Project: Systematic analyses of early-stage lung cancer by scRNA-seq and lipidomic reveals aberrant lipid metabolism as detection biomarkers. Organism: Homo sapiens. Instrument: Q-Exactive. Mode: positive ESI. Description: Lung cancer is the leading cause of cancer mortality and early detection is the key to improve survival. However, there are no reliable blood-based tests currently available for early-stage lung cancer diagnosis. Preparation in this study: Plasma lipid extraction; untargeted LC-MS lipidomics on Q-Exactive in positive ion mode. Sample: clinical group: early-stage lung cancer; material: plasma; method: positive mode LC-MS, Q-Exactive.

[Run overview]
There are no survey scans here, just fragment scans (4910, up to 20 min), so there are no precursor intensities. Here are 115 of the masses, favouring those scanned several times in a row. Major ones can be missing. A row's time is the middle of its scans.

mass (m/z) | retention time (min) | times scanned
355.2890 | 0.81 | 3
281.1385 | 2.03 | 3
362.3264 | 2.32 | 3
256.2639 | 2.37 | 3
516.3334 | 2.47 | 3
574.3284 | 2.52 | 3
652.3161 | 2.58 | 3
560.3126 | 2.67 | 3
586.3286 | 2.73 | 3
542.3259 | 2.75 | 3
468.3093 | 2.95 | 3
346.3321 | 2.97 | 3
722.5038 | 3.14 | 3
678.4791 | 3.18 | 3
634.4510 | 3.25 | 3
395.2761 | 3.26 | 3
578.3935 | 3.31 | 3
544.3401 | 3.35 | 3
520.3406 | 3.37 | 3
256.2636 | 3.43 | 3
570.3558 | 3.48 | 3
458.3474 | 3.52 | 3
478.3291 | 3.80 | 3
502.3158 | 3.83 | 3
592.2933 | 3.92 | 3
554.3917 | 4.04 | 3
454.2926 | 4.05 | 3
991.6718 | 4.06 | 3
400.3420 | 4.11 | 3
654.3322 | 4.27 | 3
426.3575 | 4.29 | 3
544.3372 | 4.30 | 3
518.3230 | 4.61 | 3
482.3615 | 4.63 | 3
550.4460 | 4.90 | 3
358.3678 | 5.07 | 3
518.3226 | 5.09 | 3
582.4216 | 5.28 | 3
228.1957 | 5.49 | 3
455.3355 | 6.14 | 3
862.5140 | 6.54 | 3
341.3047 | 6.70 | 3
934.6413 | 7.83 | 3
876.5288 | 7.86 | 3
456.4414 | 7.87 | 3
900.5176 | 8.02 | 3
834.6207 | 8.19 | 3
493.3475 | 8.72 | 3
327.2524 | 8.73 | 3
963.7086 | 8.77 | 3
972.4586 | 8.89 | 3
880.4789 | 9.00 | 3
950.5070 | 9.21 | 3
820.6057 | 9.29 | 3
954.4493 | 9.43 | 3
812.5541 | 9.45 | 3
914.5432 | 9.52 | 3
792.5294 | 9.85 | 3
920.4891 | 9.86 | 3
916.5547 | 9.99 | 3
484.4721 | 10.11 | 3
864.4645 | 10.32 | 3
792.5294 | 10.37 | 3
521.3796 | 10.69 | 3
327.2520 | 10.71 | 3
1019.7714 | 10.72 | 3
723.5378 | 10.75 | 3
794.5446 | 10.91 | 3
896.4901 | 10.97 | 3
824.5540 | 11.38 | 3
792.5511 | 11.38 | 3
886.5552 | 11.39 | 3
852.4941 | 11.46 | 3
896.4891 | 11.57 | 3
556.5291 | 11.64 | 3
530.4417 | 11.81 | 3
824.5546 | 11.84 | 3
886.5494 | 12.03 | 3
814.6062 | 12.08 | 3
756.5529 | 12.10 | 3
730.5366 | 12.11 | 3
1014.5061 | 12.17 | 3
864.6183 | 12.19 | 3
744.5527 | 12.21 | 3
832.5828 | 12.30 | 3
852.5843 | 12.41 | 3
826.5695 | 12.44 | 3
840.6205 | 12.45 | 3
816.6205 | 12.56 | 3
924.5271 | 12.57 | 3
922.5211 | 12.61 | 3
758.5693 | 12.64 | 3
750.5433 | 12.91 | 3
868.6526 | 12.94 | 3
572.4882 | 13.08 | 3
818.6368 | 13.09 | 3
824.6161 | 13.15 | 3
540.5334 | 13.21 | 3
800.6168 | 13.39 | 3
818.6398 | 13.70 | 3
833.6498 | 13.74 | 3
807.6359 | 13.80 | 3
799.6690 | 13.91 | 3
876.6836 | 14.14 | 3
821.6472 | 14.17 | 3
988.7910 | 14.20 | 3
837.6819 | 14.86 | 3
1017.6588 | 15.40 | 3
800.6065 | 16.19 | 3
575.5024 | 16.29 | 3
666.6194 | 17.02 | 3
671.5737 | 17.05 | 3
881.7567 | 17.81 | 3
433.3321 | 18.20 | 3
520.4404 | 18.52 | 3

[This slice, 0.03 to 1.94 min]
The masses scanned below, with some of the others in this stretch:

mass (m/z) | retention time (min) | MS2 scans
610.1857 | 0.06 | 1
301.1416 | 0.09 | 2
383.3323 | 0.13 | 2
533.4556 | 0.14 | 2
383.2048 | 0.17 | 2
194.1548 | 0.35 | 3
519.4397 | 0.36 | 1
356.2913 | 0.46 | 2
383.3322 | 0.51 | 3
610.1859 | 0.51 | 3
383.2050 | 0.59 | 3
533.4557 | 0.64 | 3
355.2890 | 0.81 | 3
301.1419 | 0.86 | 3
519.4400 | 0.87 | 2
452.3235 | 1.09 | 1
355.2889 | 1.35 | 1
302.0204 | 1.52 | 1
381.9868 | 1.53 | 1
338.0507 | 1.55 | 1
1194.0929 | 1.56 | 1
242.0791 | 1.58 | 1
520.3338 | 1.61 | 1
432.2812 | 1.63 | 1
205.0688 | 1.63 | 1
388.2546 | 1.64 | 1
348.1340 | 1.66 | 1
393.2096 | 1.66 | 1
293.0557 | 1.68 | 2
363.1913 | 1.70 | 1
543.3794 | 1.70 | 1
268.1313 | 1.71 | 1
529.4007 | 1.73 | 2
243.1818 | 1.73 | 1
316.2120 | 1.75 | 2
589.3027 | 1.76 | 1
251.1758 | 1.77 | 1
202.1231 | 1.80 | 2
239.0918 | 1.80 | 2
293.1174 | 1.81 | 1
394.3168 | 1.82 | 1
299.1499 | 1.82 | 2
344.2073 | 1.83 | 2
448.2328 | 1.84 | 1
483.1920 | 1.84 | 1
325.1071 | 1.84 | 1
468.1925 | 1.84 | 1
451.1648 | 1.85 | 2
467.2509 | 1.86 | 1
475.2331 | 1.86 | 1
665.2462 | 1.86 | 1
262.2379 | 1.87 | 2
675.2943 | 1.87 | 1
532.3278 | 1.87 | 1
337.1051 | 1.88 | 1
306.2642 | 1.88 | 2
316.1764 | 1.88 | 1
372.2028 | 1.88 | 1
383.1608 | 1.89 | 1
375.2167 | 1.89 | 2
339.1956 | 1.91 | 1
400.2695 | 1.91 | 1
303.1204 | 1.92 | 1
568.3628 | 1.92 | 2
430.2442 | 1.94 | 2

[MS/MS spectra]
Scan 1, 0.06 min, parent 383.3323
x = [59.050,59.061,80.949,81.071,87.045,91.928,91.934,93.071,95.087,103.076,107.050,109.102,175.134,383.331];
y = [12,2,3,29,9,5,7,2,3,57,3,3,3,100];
Tentative composition C27H43O+. This spectrum alone may not be enough to confirm it.

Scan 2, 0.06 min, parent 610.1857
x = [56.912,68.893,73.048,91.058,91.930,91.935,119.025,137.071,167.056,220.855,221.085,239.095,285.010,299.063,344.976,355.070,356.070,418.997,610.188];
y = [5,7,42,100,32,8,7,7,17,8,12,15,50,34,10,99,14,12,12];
Likely siloxane background ion. (p = 0.95)

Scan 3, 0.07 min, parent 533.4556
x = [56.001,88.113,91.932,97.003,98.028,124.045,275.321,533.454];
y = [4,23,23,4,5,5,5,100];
Ion formula C32H62NaO4+; adduct and structure open. Another ion of the same compound would help confirm this.

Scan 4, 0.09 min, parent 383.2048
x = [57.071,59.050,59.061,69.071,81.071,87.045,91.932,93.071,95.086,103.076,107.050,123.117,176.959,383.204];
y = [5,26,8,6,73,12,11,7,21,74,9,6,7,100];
Tentative composition C18H32NaO7+. This spectrum alone may not be enough to confirm it. (p = 0.62).
Chance of each structure for C18H32O7 [M+Na]+:
Tributyl citrate, CCCCOC(=O)CC(O)(CC(=O)OCCCC)C(=O)OCCCC, p=32%
tris(2-methylpropyl) 2-hydroxypropane-1,2,3-tricarboxylate, CC(C)COC(=O)CC(O)(CC(=O)OCC(C)C)C(=O)OCC(C)C, p=5%
dibutyl 2-(1-butylperoxyethenyl)-2-hydroxybutanedioate, C=C(OOCCCC)C(O)(CC(=O)OCCCC)C(=O)OCCCC, p=5%
none of these, p=58%
Fragment ions:
383.204 = C18H32NaO7+ precursor
123.117 = C9H15+
107.050 = C7H7O+
103.076 = C5H11O2+
95.086 = C7H11+
93.071 = C7H9+
87.045 = C4H7O2+
81.071 = C6H9+
69.071 = C5H9+
59.050 = C3H7O+
57.071 = C4H9+

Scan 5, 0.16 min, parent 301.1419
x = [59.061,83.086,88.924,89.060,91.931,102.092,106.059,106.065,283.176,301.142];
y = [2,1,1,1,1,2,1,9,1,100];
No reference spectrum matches. Formula: undetermined. Low-mass fragments fit 106.065 C7H8N+, 89.060 C4H9O2+, 83.086 C6H11+, 59.061 C2H7N2+.

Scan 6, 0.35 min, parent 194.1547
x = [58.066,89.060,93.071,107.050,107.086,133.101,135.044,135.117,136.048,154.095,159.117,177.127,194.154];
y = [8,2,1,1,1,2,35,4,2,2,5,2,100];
Ion C12H20NO+, likely [M+H]+ of C12H19NO; structure open.

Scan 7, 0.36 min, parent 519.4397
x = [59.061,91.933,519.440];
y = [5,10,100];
Tentative composition C31H60NaO4+. Another ion of the same compound would help confirm this.

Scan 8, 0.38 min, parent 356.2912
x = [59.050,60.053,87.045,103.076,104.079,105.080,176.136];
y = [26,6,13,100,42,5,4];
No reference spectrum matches. Formula: undetermined. Low-mass fragments fit 87.045 C4H7O2+, 59.050 C3H7O+.

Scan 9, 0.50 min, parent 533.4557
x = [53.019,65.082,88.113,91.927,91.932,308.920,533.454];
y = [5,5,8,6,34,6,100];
Ion formula C32H62NaO4+; adduct and structure open. Another ion of the same compound would help confirm this.

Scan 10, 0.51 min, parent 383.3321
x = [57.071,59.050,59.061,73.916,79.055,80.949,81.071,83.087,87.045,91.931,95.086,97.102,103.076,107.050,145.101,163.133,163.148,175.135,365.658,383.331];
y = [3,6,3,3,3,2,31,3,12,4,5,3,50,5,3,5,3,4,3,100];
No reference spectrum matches. Formula: undetermined. Low-mass fragments fit 163.133 C8H19O3+, 97.102 C7H13+, 95.086 C7H11+, 87.045 C4H7O2+, 83.087 C6H11+, 81.071 C6H9+, 79.055 C6H7+, 59.061 C2H7N2+, 59.050 C3H7O+, 57.071 C4H9+.

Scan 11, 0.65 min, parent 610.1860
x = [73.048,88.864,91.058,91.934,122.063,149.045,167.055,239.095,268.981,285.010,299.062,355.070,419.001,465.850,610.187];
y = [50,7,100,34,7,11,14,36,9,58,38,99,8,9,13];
Likely siloxane background ion. (p = 0.95)

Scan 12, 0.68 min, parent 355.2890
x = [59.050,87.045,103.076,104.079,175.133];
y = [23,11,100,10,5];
Ion C17H40NO6+, likely [M+NH4]+ of C17H36O6; structure open. What was isolated is the M+1 isotope of that ion. (p = 0.77)

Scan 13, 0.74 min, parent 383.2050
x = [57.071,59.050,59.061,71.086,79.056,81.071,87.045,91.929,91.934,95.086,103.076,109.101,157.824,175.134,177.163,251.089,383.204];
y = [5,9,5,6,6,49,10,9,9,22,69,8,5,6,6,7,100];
Tentative composition C18H32NaO7+. This spectrum alone may not be enough to confirm it. (p = 0.58).
Chance of each structure for C18H32O7 [M+Na]+:
Tributyl citrate, CCCCOC(=O)CC(O)(CC(=O)OCCCC)C(=O)OCCCC, p=43%
none of these, p=57%
Fragment ions:
383.204 = C18H32NaO7+ precursor
251.089 = C11H16NaO5+ loss of C7H16O2
175.134 = C9H19O3+
109.101 = C8H13+
103.076 = C5H11O2+
95.086 = C7H11+
87.045 = C4H7O2+
81.071 = C6H9+
79.056 = C6H7+
71.086 = C5H11+
59.050 = C3H7O+
57.071 = C4H9+

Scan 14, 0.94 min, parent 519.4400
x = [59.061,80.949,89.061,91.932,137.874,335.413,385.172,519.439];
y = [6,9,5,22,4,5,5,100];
Tentative composition C31H60NaO4+. Another ion of the same compound would help confirm this.

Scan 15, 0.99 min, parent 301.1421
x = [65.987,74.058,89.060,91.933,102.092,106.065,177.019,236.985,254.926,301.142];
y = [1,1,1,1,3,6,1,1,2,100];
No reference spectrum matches. Formula: undetermined. Low-mass fragments fit 106.065 C7H8N+, 89.060 C4H9O2+.

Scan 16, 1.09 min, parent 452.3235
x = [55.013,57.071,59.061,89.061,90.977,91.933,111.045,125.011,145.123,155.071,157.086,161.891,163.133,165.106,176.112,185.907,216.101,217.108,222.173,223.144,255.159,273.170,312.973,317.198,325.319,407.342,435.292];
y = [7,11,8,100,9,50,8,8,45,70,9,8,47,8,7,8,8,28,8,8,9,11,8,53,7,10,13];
[M+NH4]+ of C22H42O8; probably Bis[2-(2-butoxyethoxy)ethyl] hexandioate, CCCCOCCOCCOC(=O)CCCCC(=O)OCCOCCOCCCC or a near isomer. (p = 0.85).
Chance of each structure for C22H42O8 [M+NH4]+:
Bis[2-(2-butoxyethoxy)ethyl] hexandioate, CCCCOCCOCCOC(=O)CCCCC(=O)OCCOCCOCCCC, p=33%
bis[2-[2-(2-methylpropoxy)ethoxy]ethyl] hexanedioate, CC(C)COCCOCCOC(=O)CCCCC(=O)OCCOCCOCC(C)C, p=4%
bis[2-(2-butoxyethoxy)ethyl] 2-propylpropanedioate, CCCCOCCOCCOC(=O)C(CCC)C(=O)OCCOCCOCCCC, p=4%
none of these, p=59%
Fragment ions:
217.108 = C10H17O5+
163.133 = C8H19O3+
157.086 = C8H13O3+
155.071 = C8H11O3+
145.123 = C8H17O2+
111.045 = C6H7O2+
89.061 = C4H9O2+
57.071 = C4H9+

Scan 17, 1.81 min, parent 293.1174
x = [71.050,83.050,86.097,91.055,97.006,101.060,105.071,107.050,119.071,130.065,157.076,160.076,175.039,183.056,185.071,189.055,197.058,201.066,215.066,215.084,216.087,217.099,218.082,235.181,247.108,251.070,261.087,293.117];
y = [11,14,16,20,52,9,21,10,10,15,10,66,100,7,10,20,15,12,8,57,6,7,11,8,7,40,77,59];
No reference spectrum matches. Formula: undetermined. Mass differences fit C3H6 to 251.070. Low-mass fragments fit 119.071 C5H11O3+, 105.071 C8H9+, 91.055 C7H7+, 86.097 C5H12N+.

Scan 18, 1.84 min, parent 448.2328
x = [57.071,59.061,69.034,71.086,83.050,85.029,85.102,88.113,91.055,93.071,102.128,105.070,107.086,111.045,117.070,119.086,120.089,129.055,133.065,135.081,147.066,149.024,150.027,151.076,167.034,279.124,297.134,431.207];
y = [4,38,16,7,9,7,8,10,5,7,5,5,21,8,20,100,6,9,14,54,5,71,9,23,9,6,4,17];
Ion C24H34NO7+, likely [M+NH4]+ of C24H30O7; structure open. (p = 0.92).
Fragment ions:
431.207 = C24H31O7+ loss of NH3
297.134 = C15H21O6+ loss of C9H13NO
279.124 = C15H19O5+ loss of C9H15NO2
167.034 = C8H7O4+
151.076 = C9H11O2+
149.024 = C8H5O3+
147.066 = C6H11O4+
135.081 = C9H11O+
133.065 = C9H9O+
129.055 = C6H9O3+
119.086 = C9H11+
117.070 = C9H9+
111.045 = C6H7O2+
107.086 = C8H11+
105.070 = C8H9+
93.071 = C7H9+
91.055 = C7H7+
85.102 = C6H13+
85.029 = C4H5O2+
83.050 = C5H7O+
71.086 = C5H11+
69.034 = C4H5O+
57.071 = C4H9+

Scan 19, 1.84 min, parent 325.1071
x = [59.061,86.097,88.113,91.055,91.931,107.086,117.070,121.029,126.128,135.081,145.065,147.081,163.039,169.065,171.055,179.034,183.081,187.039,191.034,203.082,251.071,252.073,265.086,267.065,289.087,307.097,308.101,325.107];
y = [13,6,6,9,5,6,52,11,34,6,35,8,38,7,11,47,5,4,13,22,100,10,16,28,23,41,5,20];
Ion C19H17O5+, likely [M+H]+ of C19H16O5; structure open. (p = 0.96).
Chance of each structure for C19H16O5 [M+H]+:
R-10-Hydroxywarfarin, CC(=O)C(O)C(c1ccccc1)c1c(O)c2ccccc2oc1=O, p=45%
2-hydroperoxy-3-(3-oxo-1-phenylbutyl)chromen-4-one, CC(=O)CC(c1ccccc1)c1c(OO)oc2ccccc2c1=O, p=6%
O=c1oc2ccccc2c2c1C(c1ccccc1)CC(O)(CO)O2, p=3%
none of these, p=46%
Fragment ions:
325.107 = C19H17O5+ precursor
307.097 = C19H15O4+ loss of H2O
289.087 = C19H13O3+ loss of 2 H2O
267.065 = C16H11O4+ loss of C3H6O
265.086 = C17H13O3+ loss of C2H4O2
251.071 = C16H11O3+ loss of C3H6O2
191.034 = C10H7O4+ loss of C9H10O
187.039 = C11H7O3+ loss of C8H10O2
183.081 = C13H11O+ loss of C6H6O4
179.034 = C9H7O4+ loss of C10H10O
169.065 = C12H9O+ loss of C7H8O4
163.039 = C9H7O3+ loss of C10H10O2
147.081 = C10H11O+ loss of C9H6O4
145.065 = C10H9O+ loss of C9H8O4
135.081 = C9H11O+ loss of C10H6O4
121.029 = C7H5O2+
117.070 = C9H9+
107.086 = C8H11+
91.055 = C7H7+

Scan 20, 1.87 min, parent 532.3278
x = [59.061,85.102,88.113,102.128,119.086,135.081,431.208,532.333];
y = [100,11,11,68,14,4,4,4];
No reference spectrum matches. Formula: undetermined. Low-mass fragments fit 119.086 C9H11+, 102.128 C6H16N+, 88.113 C5H14N+, 85.102 C6H13+, 59.061 C2H7N2+.

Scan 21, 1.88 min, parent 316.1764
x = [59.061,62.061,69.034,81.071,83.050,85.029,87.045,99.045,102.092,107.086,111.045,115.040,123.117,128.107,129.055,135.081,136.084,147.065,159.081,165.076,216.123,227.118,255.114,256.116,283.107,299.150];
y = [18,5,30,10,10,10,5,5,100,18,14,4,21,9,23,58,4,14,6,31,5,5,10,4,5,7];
Ion formula C15H26NO6+; adduct and structure open. (p = 0.96).
Fragment ions:
299.150 = C15H23O6+ loss of NH3
216.123 = C10H18NO4+ loss of C5H8O2
165.076 = C6H13O5+ loss of C9H13NO
159.081 = C11H11O+
147.065 = C6H11O4+ loss of C9H15NO2
135.081 = C9H11O+ loss of C6H15NO5
129.055 = C6H9O3+ loss of C9H17NO3
123.117 = C9H15+ loss of C6H11NO6
115.040 = C5H7O3+
111.045 = C6H7O2+
107.086 = C8H11+
99.045 = C5H7O2+
87.045 = C4H7O2+
85.029 = C4H5O2+
83.050 = C5H7O+
81.071 = C6H9+
69.034 = C4H5O+

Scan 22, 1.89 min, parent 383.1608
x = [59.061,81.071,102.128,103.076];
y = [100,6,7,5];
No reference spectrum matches. Formula candidates: C21H23N2O5+, score 0.69. If right, neutral C21H22N2O5, [M+H]+. If C21H23N2O5+: assigned product ions: 103.076 C5H11O2+, 81.071 C6H9+, 59.061 C2H7N2+.

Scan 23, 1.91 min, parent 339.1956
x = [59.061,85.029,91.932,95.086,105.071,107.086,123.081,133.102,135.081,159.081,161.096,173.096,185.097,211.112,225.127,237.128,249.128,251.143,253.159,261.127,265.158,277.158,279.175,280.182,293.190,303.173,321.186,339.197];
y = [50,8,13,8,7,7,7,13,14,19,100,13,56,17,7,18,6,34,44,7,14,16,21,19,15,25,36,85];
Ion formula C22H27O3+; adduct and structure open. (p = 1.00). Class: Steroids and steroid derivatives.
Fragment ions:
339.197 = C22H27O3+ precursor
321.186 = C22H25O2+ loss of H2O
293.190 = C21H25O+ loss of CH2O2
279.175 = C20H23O+ loss of C2H4O2
277.158 = C20H21O+ loss of C2H6O2
265.158 = C19H21O+ loss of C3H6O2
261.127 = C19H17O+
253.159 = C18H21O+ loss of C4H6O2
251.143 = C18H19O+ loss of C4H8O2
249.128 = C18H17O+ loss of C4H10O2
237.128 = C17H17O+ loss of C5H10O2
225.127 = C16H17O+ loss of C6H10O2
211.112 = C15H15O+ loss of C7H12O2
185.097 = C13H13O+ loss of C9H14O2
173.096 = C12H13O+ loss of C10H14O2
161.096 = C11H13O+ loss of C11H14O2
159.081 = C11H11O+ loss of C11H16O2
135.081 = C9H11O+
133.102 = C10H13+
123.081 = C8H11O+
107.086 = C8H11+
105.071 = C8H9+
95.086 = C7H11+
85.029 = C4H5O2+

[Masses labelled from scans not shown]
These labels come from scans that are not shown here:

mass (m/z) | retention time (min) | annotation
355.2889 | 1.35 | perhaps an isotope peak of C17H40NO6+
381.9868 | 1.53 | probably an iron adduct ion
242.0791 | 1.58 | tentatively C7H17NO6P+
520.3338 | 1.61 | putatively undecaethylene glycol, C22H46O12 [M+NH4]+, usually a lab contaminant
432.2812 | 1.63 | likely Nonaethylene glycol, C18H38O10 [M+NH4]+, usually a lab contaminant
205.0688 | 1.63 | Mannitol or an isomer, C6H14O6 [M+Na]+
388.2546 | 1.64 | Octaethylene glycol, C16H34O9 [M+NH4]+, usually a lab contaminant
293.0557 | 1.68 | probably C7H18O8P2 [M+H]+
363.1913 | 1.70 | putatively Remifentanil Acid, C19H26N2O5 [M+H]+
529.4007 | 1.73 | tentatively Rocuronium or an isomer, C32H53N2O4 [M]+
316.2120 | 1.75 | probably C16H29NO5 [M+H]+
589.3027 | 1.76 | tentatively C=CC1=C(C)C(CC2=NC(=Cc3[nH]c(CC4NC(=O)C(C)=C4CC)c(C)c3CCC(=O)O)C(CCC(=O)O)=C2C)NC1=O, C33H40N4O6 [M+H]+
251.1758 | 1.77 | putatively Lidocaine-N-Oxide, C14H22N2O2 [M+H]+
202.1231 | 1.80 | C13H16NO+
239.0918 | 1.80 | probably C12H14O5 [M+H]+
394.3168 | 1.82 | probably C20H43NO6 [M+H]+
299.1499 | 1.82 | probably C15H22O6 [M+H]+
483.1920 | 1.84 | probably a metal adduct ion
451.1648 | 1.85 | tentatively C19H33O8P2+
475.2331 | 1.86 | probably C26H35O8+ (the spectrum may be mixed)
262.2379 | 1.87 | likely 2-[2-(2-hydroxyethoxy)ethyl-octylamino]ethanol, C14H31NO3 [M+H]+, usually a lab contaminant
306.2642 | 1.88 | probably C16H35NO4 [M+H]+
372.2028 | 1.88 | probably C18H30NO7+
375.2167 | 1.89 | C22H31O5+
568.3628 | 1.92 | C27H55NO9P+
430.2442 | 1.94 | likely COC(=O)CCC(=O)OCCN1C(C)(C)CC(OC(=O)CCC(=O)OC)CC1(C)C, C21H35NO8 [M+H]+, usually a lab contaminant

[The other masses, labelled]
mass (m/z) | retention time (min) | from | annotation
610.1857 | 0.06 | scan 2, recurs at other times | probably a siloxane background ion (perhaps background, or a peak's tail)
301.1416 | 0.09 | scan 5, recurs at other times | not assigned (perhaps background, or a peak's tail)
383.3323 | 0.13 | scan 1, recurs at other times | tentatively C27H43O+ (perhaps background, or a peak's tail)
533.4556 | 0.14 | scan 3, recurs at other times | probably C32H62NaO4+ (perhaps background, or a peak's tail)
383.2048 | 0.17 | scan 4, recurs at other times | tentatively C18H32NaO7+ (perhaps background, or a peak's tail)
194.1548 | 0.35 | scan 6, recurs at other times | probably C12H19NO [M+H]+ (perhaps background, or a peak's tail)
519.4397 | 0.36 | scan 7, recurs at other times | tentatively C31H60NaO4+ (perhaps background, or a peak's tail)
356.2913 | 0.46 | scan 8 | not assigned
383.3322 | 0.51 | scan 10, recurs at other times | not assigned (perhaps background, or a peak's tail)
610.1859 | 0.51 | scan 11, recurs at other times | probably a siloxane background ion (perhaps background, or a peak's tail)
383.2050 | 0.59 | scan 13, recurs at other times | tentatively C18H32NaO7+ (perhaps background, or a peak's tail)
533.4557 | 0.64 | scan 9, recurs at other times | probably C32H62NaO4+ (perhaps background, or a peak's tail)
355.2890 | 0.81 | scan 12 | perhaps an isotope peak of C17H40NO6+
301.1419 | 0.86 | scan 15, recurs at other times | not assigned (perhaps background, or a peak's tail)
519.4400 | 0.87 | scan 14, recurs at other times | tentatively C31H60NaO4+ (perhaps background, or a peak's tail)
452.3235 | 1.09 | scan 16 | likely Bis[2-(2-butoxyethoxy)ethyl] hexandioate or an isomer, C22H42O8 [M+NH4]+, usually a lab contaminant
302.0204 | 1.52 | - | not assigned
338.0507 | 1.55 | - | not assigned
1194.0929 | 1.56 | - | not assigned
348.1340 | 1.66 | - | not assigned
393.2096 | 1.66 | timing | probably [M+Na]+ of the molecule that gives 388.2546 (Octaethylene glycol), usually a lab contaminant
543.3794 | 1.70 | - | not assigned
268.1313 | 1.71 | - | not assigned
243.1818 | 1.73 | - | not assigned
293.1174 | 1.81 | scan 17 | not assigned
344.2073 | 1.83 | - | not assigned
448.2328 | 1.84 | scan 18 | probably C24H30O7 [M+NH4]+
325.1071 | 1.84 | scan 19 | probably C19H16O5 [M+H]+
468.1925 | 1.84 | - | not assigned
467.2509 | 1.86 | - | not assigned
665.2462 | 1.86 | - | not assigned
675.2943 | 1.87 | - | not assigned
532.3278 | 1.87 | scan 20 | not assigned
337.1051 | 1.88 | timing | probably [M+K]+ of the molecule that gives 299.1499 (C15H22O6)
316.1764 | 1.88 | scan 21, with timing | probably [M+NH4]+ of the molecule that gives 299.1499 (C15H22O6)
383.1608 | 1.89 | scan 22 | not assigned
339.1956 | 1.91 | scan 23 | C22H27O3+
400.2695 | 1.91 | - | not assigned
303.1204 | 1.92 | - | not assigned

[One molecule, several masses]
- At 1.64 min, 2 masses probably come from one molecule, Octaethylene glycol (C16H34O9), usually a lab contaminant: 388.2546 [M+NH4]+ and 393.2096 [M+Na]+.
- At 1.82 min, 3 masses probably come from one molecule, C15H22O6: 299.1499 [M+H]+, 316.1764 [M+NH4]+ and 337.1051 [M+K]+.